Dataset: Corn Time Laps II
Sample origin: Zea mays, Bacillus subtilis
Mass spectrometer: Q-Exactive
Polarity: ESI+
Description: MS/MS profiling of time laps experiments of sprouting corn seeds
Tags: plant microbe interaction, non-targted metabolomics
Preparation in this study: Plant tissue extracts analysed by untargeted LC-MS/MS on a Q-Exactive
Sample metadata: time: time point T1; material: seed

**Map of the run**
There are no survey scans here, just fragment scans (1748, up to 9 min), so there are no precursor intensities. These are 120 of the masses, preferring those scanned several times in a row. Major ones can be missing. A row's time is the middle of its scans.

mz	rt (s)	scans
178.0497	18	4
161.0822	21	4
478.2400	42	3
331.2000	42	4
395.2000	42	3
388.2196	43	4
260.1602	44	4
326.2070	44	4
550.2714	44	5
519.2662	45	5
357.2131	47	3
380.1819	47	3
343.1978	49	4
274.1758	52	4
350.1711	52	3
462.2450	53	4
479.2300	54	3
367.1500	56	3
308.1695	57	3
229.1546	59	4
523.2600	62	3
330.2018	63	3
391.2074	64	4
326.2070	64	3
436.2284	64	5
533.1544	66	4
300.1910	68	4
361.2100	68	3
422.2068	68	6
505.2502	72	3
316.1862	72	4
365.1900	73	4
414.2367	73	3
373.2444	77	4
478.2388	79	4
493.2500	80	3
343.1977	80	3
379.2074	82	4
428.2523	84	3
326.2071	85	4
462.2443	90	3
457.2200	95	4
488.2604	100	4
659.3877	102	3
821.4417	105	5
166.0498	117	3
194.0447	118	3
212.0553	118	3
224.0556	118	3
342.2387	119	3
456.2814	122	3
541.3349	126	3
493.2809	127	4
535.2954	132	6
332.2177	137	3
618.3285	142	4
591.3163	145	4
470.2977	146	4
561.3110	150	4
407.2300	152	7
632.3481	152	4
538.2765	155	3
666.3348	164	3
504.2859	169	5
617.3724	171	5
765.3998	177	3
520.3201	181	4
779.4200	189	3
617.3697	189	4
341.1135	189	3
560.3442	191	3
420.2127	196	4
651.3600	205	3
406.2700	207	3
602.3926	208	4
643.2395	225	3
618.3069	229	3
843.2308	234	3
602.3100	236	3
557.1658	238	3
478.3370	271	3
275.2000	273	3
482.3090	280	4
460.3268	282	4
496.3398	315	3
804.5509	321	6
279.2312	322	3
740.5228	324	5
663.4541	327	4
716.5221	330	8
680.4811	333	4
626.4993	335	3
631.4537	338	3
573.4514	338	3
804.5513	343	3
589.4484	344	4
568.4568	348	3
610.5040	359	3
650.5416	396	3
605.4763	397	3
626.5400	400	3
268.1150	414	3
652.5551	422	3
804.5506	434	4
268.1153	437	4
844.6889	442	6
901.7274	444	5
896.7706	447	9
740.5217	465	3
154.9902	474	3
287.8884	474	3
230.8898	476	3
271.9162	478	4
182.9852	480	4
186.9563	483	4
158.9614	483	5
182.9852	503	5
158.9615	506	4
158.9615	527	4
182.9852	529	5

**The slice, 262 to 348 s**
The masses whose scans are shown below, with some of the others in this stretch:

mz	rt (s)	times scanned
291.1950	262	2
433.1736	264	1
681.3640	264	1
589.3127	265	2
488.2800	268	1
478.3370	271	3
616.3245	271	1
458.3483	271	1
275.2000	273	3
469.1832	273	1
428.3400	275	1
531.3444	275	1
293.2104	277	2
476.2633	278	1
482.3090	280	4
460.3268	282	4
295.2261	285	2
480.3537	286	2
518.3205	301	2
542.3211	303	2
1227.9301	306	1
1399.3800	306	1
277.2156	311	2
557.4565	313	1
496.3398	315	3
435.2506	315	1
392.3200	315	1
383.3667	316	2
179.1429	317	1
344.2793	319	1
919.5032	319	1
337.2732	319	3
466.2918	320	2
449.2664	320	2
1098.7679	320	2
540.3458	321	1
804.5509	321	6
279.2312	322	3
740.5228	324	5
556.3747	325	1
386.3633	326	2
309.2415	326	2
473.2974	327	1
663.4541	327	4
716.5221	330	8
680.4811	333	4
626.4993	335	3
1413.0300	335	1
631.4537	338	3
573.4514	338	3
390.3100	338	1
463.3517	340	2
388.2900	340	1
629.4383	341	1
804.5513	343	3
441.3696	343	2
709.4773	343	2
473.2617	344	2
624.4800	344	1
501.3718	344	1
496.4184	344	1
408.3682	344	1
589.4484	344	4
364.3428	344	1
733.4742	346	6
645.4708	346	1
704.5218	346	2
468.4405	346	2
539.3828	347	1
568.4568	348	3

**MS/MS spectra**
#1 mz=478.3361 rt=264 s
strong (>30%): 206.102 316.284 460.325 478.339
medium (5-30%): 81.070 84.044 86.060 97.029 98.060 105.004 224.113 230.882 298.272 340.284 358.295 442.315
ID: Tentative composition C24H48NO8+. Another ion of the same compound would help confirm this. Confidence 0.79.
Peak formulas, by exact mass:
  478.339 = precursor
  460.325 = C24H46NO7+
  442.315 = C24H44NO6+
  358.295 = C20H40NO4+
  340.284 = C20H38NO3+
  316.284 = C18H38NO3+
  224.113 = C8H18NO6+
  206.102 = C8H16NO5+
  98.060 = C5H8NO+
  97.029 = C5H5O2+
  86.060 = C4H8NO+
  84.044 = C4H6NO+
  81.070 = C6H9+

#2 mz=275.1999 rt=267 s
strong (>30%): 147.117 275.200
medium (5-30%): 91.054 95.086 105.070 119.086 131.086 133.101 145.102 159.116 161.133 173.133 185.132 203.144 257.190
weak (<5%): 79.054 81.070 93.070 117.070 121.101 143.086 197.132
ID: The ion is C18H27O2+. Confidence 1.00. Likely class: Fatty Acyls.
Peak formulas, by exact mass:
  275.200 = precursor
  257.190 = C18H25O+
  203.144 = C14H19O+
  197.132 = C15H17+
  185.132 = C14H17+
  173.133 = C13H17+
  161.133 = C12H17+
  159.116 = C12H15+
  147.117 = C11H15+
  145.102 = C11H13+
  143.086 = C11H11+
  133.101 = C10H13+
  131.086 = C10H11+
  121.101 = C9H13+
  119.086 = C9H11+
  117.070 = C9H9+
  105.070 = C8H9+
  95.086 = C7H11+
  93.070 = C7H9+
  91.054 = C7H7+
  81.070 = C6H9+
  79.054 = C6H7+

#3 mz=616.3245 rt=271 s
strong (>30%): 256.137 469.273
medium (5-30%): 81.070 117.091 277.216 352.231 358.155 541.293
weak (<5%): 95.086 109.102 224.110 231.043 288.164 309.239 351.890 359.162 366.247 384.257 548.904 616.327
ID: Tentative composition C29H50N3O9S+. A better scan would help confirm this. Confidence 0.64.
Peak formulas, by exact mass:
  616.327 = precursor
  541.293 = C27H45N2O7S+
  469.273 = C24H41N2O5S+
  277.216 = C18H29O2+
  256.137 = C13H22NO2S+
  224.110 = C12H18NOS+
  117.091 = C6H13O2+
  95.086 = C7H11+
  81.070 = C6H9+

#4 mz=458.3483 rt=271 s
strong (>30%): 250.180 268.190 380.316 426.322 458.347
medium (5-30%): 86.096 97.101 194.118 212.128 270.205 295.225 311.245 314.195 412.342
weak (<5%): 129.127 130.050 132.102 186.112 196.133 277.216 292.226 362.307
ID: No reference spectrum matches. Formula candidates: C25H48NO6+ 0.89. Top candidate: [M+H]+ of C25H47NO6. Assuming C25H48NO6+: peaks explained: 426.322 C24H44NO5+, 412.342 C24H46NO4+, 380.316 C23H42NO3+, 362.307 C23H40NO2+, 314.195 C16H28NO5+, 270.205 C15H28NO3+, 268.190 C15H26NO3+, 250.180 C15H24NO2+, 212.128 C11H18NO3+, 196.133 C11H18NO2+, 194.118 C11H16NO2+, 186.112 C9H16NO3+, 132.102 C6H14NO2+, 130.050 C5H8NO3+, 129.127 C8H17O+, 97.101 C7H13+, 86.096 C5H12N+. Precursor loses CH4O to 426.322, CH2O2 to 412.342.

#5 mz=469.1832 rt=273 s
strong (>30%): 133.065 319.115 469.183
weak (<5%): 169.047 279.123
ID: Tentative composition C24H30NaO8+. Confidence 0.54.
Peak formulas, by exact mass:
  469.183 = precursor
  319.115 = C15H20NaO6+
  133.065 = C9H9O+

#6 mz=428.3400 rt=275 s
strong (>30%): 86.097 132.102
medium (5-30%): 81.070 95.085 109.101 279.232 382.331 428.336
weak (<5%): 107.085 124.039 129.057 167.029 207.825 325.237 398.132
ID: Likely formula C24H45NO5 ([M+H]+, ion C24H46NO5+). Confidence 0.78. Likely class: Carboxylic acids and derivatives.
Candidates for C24H45NO5 [M+H]+, with the chance of each:
  CC(C)CC(NC(=O)CCCCCCCC1OC1CCCCCCCCO)C(=O)O (in silico) (0.07)
  CC(C)CC(NC(=O)CCCCCCCCCCCCCCCCC(=O)O)C(=O)O (in silico) (0.04)
  other (0.89)
Peak formulas, by exact mass:
  428.336 = precursor
  382.331 = C23H44NO3+
  325.237 = C19H33O4+
  279.232 = C18H31O2+
  132.102 = C6H14NO2+
  109.101 = C8H13+
  95.085 = C7H11+
  86.097 = C5H12N+
  81.070 = C6H9+

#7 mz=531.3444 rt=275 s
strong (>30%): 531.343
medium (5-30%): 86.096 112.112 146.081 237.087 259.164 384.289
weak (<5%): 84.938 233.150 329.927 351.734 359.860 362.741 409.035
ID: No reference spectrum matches. Formula candidates: C27H51N2O6S+ 0.16. Fragments with one fitting formula: 146.081 C6H12NO3+, 112.112 C7H14N+, 86.096 C5H12N+. Commonly read as 86.096 (leucine or isoleucine immonium), though other structures fit.

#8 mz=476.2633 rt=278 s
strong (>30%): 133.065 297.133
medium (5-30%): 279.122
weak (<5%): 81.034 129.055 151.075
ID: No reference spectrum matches. Formula candidates: C26H38NO7+ 0.59. Assuming C26H38NO7+: fragment formulas: 297.133 C15H21O6+, 279.122 C15H19O5+, 133.065 C9H9O+.

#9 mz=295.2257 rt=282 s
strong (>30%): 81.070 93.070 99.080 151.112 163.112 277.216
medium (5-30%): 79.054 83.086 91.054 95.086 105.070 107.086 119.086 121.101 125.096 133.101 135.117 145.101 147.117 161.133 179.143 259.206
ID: Tentatively the lipid FA 18:3;O (C18H30O3, [M+H]+). Confidence 0.53.
Peak formulas, by exact mass:
  277.216 = C18H29O2+
  259.206 = C18H27O+
  179.143 = C12H19O+
  163.112 = C11H15O+
  161.133 = C12H17+
  151.112 = C10H15O+
  147.117 = C11H15+
  145.101 = C11H13+
  135.117 = C10H15+
  133.101 = C10H13+
  125.096 = C8H13O+
  121.101 = C9H13+
  119.086 = C9H11+
  107.086 = C8H11+
  105.070 = C8H9+
  99.080 = C6H11O+
  95.086 = C7H11+
  93.070 = C7H9+
  91.054 = C7H7+
  83.086 = C6H11+
  81.070 = C6H9+
  79.054 = C6H7+

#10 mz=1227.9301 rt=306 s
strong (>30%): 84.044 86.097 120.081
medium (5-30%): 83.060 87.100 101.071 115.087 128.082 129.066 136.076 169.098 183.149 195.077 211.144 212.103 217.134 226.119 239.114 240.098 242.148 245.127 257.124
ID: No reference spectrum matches. No confident formula. Fragments with one fitting formula: 129.066 C5H9N2O2+, 120.081 C8H10N+, 115.087 C5H11N2O+, 101.071 C4H9N2O+, 86.097 C5H12N+, 84.044 C4H6NO+, 83.060 C4H7N2+. Commonly read as 120.081 (phenylalanine immonium), 86.097 (leucine or isoleucine immonium), 84.044 (glutamate or glutamine fragment), though other structures fit.

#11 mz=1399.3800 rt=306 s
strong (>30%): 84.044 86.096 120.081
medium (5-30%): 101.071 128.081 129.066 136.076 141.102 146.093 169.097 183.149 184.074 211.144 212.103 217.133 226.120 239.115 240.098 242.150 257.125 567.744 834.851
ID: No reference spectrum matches. No confident formula. Fragments with one fitting formula: 141.102 C7H13N2O+, 129.066 C5H9N2O2+, 128.081 C5H10N3O+, 120.081 C8H10N+, 101.071 C4H9N2O+, 86.096 C5H12N+, 84.044 C4H6NO+. Commonly read as 120.081 (phenylalanine immonium), 84.044 (glutamate or glutamine fragment), though other structures fit.

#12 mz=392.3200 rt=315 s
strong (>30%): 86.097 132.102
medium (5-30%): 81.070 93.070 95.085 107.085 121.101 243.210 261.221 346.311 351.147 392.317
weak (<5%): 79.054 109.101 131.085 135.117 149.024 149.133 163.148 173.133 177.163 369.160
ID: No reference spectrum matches. No confident formula. Fragments with one fitting formula: 121.101 C9H13+, 107.085 C8H11+, 95.085 C7H11+, 93.070 C7H9+, 86.097 C5H12N+, 81.070 C6H9+. Commonly read as 86.097 (leucine or isoleucine immonium), though other structures fit.

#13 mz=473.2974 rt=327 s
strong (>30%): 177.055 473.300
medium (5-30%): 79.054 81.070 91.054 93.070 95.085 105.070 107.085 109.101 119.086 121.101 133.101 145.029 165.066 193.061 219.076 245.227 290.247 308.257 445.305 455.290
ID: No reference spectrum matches. Formula candidates: C25H42N2NaO5+ 0.10. Fragments with one fitting formula: 133.101 C10H13+, 121.101 C9H13+, 119.086 C9H11+, 109.101 C8H13+, 107.085 C8H11+, 105.070 C8H9+, 95.085 C7H11+, 93.070 C7H9+, 91.054 C7H7+, 81.070 C6H9+, 79.054 C6H7+. Commonly read as 91.054 (benzyl or tropylium), though other structures fit.

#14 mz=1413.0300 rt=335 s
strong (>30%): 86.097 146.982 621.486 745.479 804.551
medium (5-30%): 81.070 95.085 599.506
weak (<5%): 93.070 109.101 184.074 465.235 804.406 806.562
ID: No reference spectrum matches. No confident formula. Fragments with one fitting formula: 95.085 C7H11+, 86.097 C5H12N+, 81.070 C6H9+.

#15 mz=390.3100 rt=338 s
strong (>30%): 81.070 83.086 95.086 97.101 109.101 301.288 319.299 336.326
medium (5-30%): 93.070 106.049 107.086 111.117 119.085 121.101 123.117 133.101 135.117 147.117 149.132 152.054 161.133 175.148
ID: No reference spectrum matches. No confident formula. Fragments with one fitting formula: 161.133 C12H17+, 149.132 C11H17+, 147.117 C11H15+, 135.117 C10H15+, 133.101 C10H13+, 123.117 C9H15+, 121.101 C9H13+, 119.085 C9H11+, 111.117 C8H15+, 109.101 C8H13+, 107.086 C8H11+, 97.101 C7H13+, 95.086 C7H11+, 93.070 C7H9+, 83.086 C6H11+, 81.070 C6H9+.

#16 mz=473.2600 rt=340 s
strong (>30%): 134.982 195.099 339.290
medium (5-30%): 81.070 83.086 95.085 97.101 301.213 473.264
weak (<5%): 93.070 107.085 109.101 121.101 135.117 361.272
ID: Tentatively CCCCCCCCC=CCCCCCCCC(=O)OCC(O)COP(=O)(O)OC or a related isomer (C22H43O7P, [M+Na]+). Confidence 0.51. Likely class: Glycerophospholipids.
Candidates for C22H43O7P [M+Na]+, with the chance of each:
  CCCCCCCCC=CCCCCCCCC(=O)OCC(O)COP(=O)(O)OC (0.35)
  CCCCCCCCC=CCCCCCCCC(=O)OC(CO)COP(=O)(O)OC (0.25)
  other (0.40)
Peak formulas, by exact mass:
  473.264 = precursor
  339.290 = C21H39O3+
  195.099 = C9H16NaO3+
  134.982 = CH5NaO4P+
  121.101 = C9H13+
  97.101 = C7H13+
  95.085 = C7H11+
  83.086 = C6H11+
  81.070 = C6H9+

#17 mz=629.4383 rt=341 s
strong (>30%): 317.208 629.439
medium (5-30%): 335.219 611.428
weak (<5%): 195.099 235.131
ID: Likely formula C36H62O7 ([M+Na]+, ion C36H62NaO7+). Confidence 0.84.
Peak formulas, by exact mass:
  629.439 = precursor
  611.428 = C36H60NaO6+
  335.219 = C18H32NaO4+
  317.208 = C18H30NaO3+
  195.099 = C9H16NaO3+

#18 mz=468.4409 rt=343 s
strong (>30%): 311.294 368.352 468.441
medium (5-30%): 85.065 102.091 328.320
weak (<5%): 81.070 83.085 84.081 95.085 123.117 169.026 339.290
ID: Likely CCCCCCCCCCCCCCCCCC(=O)OCCN1C(C)(C)CC(O)CC1(C)C or a close isomer (C29H57NO3, [M+H]+). Confidence 0.71. Likely class: Fatty Acyls.
Peak formulas, by exact mass:
  468.441 = precursor
  368.352 = C23H46NO2+
  339.290 = C21H39O3+
  328.320 = C20H42NO2+
  311.294 = C20H39O2+
  123.117 = C9H15+
  102.091 = C5H12NO+
  85.065 = C5H9O+
  84.081 = C5H10N+
  81.070 = C6H9+

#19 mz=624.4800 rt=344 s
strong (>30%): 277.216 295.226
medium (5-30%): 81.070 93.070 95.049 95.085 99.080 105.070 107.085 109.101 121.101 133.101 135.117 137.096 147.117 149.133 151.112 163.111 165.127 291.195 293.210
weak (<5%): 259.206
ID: Appears at about the same time as scan 17, and the two masses fit one molecule, C36H62O7, as [M+Na]+ there and [M+NH4]+ here. So this ion is probably C36H66NO7+.
Peak formulas, by exact mass:
  295.226 = C18H31O3+
  293.210 = C18H29O3+
  291.195 = C18H27O3+
  277.216 = C18H29O2+
  259.206 = C18H27O+
  165.127 = C11H17O+
  163.111 = C11H15O+
  151.112 = C10H15O+
  149.133 = C11H17+
  147.117 = C11H15+
  137.096 = C9H13O+
  135.117 = C10H15+
  133.101 = C10H13+
  121.101 = C9H13+
  109.101 = C8H13+
  107.085 = C8H11+
  105.070 = C8H9+
  99.080 = C6H11O+
  95.085 = C7H11+
  95.049 = C6H7O+
  93.070 = C7H9+
  81.070 = C6H9+

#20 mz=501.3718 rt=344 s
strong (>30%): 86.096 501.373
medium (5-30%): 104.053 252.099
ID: Tentative composition C27H53N2O4S+. Confidence 0.54.
Candidates for C27H52N2O4S [M+H]+, with the chance of each:
  CCCCCCCCCCCCCCCC(=O)NC(CC(C)C)C(=O)NC(CCSC)C(=O)O (in silico) (0.10)
  other (0.90)
Peak formulas, by exact mass:
  501.373 = precursor
  104.053 = C4H10NS+
  86.096 = C5H12N+

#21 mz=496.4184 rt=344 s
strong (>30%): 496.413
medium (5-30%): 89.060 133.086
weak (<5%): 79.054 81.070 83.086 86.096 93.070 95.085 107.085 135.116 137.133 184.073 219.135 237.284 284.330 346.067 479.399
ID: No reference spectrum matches. No confident formula. Fragments with one fitting formula: 137.133 C10H17+, 107.085 C8H11+, 95.085 C7H11+, 93.070 C7H9+, 89.060 C4H9O2+, 86.096 C5H12N+, 83.086 C6H11+, 81.070 C6H9+, 79.054 C6H7+. Commonly read as 89.060 (polyethylene glycol unit), though other structures fit.

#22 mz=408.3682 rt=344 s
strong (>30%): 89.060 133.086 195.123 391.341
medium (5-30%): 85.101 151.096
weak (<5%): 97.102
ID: Tentatively 2-[2-[2-(2-tetradecoxyethoxy)ethoxy]ethoxy]ethanol, CCCCCCCCCCCCCCOCCOCCOCCOCCO or a related isomer (C22H46O5, [M+NH4]+). Confidence 0.68. Likely class: Organooxygen compounds.
Peak formulas, by exact mass:
  391.341 = C22H47O5+
  195.123 = C8H19O5+
  151.096 = C6H15O4+
  97.102 = C7H13+
  85.101 = C6H13+

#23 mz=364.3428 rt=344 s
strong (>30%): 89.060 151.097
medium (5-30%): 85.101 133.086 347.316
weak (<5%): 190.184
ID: Tentatively 2-[2-(2-tetradecoxyethoxy)ethoxy]ethanol, CCCCCCCCCCCCCCOCCOCCOCCO or a related isomer (C20H42O4, [M+NH4]+). Confidence 0.61. Likely class: Organooxygen compounds.
Peak formulas, by exact mass:
  347.316 = C20H43O4+
  151.097 = C6H15O4+
  85.101 = C6H13+

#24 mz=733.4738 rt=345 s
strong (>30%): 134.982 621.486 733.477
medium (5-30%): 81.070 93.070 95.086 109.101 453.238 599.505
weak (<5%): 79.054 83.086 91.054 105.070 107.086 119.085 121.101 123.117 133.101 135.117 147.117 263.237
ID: Tentative composition C40H71NaO8P+. Confidence 0.76.
Peak formulas, by exact mass:
  733.477 = precursor
  134.982 = CH5NaO4P+
  109.101 = C8H13+
  95.086 = C7H11+
  93.070 = C7H9+
  81.070 = C6H9+
  79.054 = C6H7+

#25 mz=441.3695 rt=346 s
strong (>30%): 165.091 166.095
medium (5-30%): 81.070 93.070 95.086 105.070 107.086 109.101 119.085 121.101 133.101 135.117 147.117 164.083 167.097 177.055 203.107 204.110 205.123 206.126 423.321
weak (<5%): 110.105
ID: Tentative composition C30H49O2+. A better scan would help confirm this. Confidence 0.71.
Candidates for C30H48O2 [M+H]+, with the chance of each:
  Ganodermadiol, CC(=CCCC(C)C1CCC2(C)C3=CCC4C(C)(CCC(O)C4(C)C)C3=CCC12C)CO (0.16)
  other (0.84)
Peak formulas, by exact mass:
  205.123 = C13H17O2+
  203.107 = C13H15O2+
  165.091 = C10H13O2+
  164.083 = C10H12O2+•
  147.117 = C11H15+
  135.117 = C10H15+
  133.101 = C10H13+
  121.101 = C9H13+
  119.085 = C9H11+
  109.101 = C8H13+
  107.086 = C8H11+
  105.070 = C8H9+
  95.086 = C7H11+
  93.070 = C7H9+
  81.070 = C6H9+

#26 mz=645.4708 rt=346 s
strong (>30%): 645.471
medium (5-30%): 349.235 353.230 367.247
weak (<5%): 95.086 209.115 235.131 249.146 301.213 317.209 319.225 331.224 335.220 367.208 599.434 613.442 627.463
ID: Likely formula C37H66O7 ([M+Na]+, ion C37H66NaO7+). Confidence 0.75.
Peak formulas, by exact mass:
  645.471 = precursor
  627.463 = C37H64NaO6+
  613.442 = C36H62NaO6+
  367.208 = C18H32NaO6+
  331.224 = C19H32NaO3+
  301.213 = C18H30NaO2+
  249.146 = C13H22NaO3+
  235.131 = C12H20NaO3+
  209.115 = C10H18NaO3+

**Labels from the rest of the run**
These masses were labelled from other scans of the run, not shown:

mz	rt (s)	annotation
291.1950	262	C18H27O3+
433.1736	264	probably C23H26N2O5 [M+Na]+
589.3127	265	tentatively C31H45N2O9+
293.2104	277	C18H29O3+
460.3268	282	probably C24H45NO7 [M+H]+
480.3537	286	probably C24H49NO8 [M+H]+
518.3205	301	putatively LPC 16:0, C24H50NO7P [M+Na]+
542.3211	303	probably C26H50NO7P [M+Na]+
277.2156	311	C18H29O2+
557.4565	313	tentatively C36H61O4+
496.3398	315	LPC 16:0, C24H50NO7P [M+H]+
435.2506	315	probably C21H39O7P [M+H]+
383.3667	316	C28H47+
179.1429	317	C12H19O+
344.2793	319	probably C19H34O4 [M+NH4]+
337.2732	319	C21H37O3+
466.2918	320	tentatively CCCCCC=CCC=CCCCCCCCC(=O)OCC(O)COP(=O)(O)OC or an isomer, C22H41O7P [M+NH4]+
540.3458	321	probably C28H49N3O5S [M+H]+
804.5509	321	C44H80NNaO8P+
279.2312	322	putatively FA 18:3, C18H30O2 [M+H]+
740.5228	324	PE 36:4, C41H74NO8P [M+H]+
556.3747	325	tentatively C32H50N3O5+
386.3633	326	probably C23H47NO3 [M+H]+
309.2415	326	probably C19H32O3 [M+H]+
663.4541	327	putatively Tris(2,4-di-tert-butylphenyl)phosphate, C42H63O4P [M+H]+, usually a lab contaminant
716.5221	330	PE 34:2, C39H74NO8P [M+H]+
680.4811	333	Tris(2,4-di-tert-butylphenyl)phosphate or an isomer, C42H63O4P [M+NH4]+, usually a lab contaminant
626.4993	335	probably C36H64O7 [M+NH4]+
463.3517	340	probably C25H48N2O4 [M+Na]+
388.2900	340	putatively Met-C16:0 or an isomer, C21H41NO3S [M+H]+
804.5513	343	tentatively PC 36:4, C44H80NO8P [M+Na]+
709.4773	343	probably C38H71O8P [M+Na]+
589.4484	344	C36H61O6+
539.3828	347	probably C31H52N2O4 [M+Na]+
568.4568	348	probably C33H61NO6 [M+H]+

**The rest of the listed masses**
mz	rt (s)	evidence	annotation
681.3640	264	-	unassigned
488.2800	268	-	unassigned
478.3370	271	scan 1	tentatively C24H48NO8+
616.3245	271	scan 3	tentatively C29H50N3O9S+
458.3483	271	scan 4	unassigned
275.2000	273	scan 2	C18H27O2+
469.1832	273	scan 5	tentatively C24H30NaO8+
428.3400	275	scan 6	probably C24H45NO5 [M+H]+
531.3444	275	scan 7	unassigned
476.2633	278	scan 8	unassigned
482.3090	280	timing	probably [M+Na]+ of the molecule that gives 460.3268 (C24H45NO7)
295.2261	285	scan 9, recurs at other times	tentatively FA 18:3;O, C18H30O3 [M+H]+ (perhaps background, or a peak's tail)
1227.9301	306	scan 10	unassigned
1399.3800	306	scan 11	unassigned
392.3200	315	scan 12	unassigned
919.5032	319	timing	probably [2M+Na]+ of the molecule that gives 466.2918 (tentatively CCCCCC=CCC=CCCCCCCCC(=O)OCC(O)COP(=O)(O)OC or an isomer)
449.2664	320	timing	probably [M+H]+ of the molecule that gives 466.2918 (tentatively CCCCCC=CCC=CCCCCCCCC(=O)OCC(O)COP(=O)(O)OC or an isomer)
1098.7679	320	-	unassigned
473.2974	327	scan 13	unassigned
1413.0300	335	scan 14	unassigned
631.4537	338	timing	probably [M+Na]+ of the molecule that gives 626.4993 (C36H64O7)
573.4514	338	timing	probably [M+H-2H2O]+ of the molecule that gives 626.4993 (C36H64O7)
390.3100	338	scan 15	unassigned
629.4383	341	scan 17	probably C36H62O7 [M+Na]+
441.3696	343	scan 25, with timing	tentatively C30H49O2+, though it may just be [M+H]+ of the molecule that gives 463.3517 (C25H48N2O4)
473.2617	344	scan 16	tentatively CCCCCCCCC=CCCCCCCCC(=O)OCC(O)COP(=O)(O)OC or an isomer, C22H43O7P [M+Na]+
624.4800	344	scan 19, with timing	probably [M+NH4]+ of the molecule that gives 629.4383 (C36H62O7)
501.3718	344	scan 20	tentatively C27H53N2O4S+
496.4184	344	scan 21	unassigned
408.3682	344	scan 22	tentatively 2-[2-[2-(2-tetradecoxyethoxy)ethoxy]ethoxy]ethanol or an isomer, C22H46O5 [M+NH4]+, usually a lab contaminant
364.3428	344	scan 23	tentatively 2-[2-(2-tetradecoxyethoxy)ethoxy]ethanol or an isomer, C20H42O4 [M+NH4]+, usually a lab contaminant
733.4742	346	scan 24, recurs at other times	tentatively C40H71NaO8P+ (perhaps background, or a peak's tail)
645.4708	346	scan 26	probably C37H66O7 [M+Na]+
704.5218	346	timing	probably [M+NH4]+ of the molecule that gives 709.4773 (C38H71O8P)
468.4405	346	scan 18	likely CCCCCCCCCCCCCCCCCC(=O)OCCN1C(C)(C)CC(O)CC1(C)C or an isomer, C29H57NO3 [M+H]+, usually a lab contaminant

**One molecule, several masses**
- At 282 s, 2 masses probably come from one molecule, C24H45NO7: 460.3268 [M+H]+ and 482.3090 [M+Na]+.
- At 320 s, 3 masses probably come from one molecule, tentatively CCCCCC=CCC=CCCCCCCCC(=O)OCC(O)COP(=O)(O)OC or an isomer (C22H41O7P): 466.2918 [M+NH4]+, 449.2664 [M+H]+ and 919.5032 [2M+Na]+.
- At 335 s, 3 masses probably come from one molecule, C36H64O7: 626.4993 [M+NH4]+, 631.4537 [M+Na]+ and 573.4514 [M+H-2H2O]+.
- At 341 s, 2 masses probably come from one molecule, C36H62O7: 629.4383 [M+Na]+ and 624.4800 [M+NH4]+.
- At 343 s, 2 masses probably come from one molecule, C38H71O8P: 709.4773 [M+Na]+ and 704.5218 [M+NH4]+.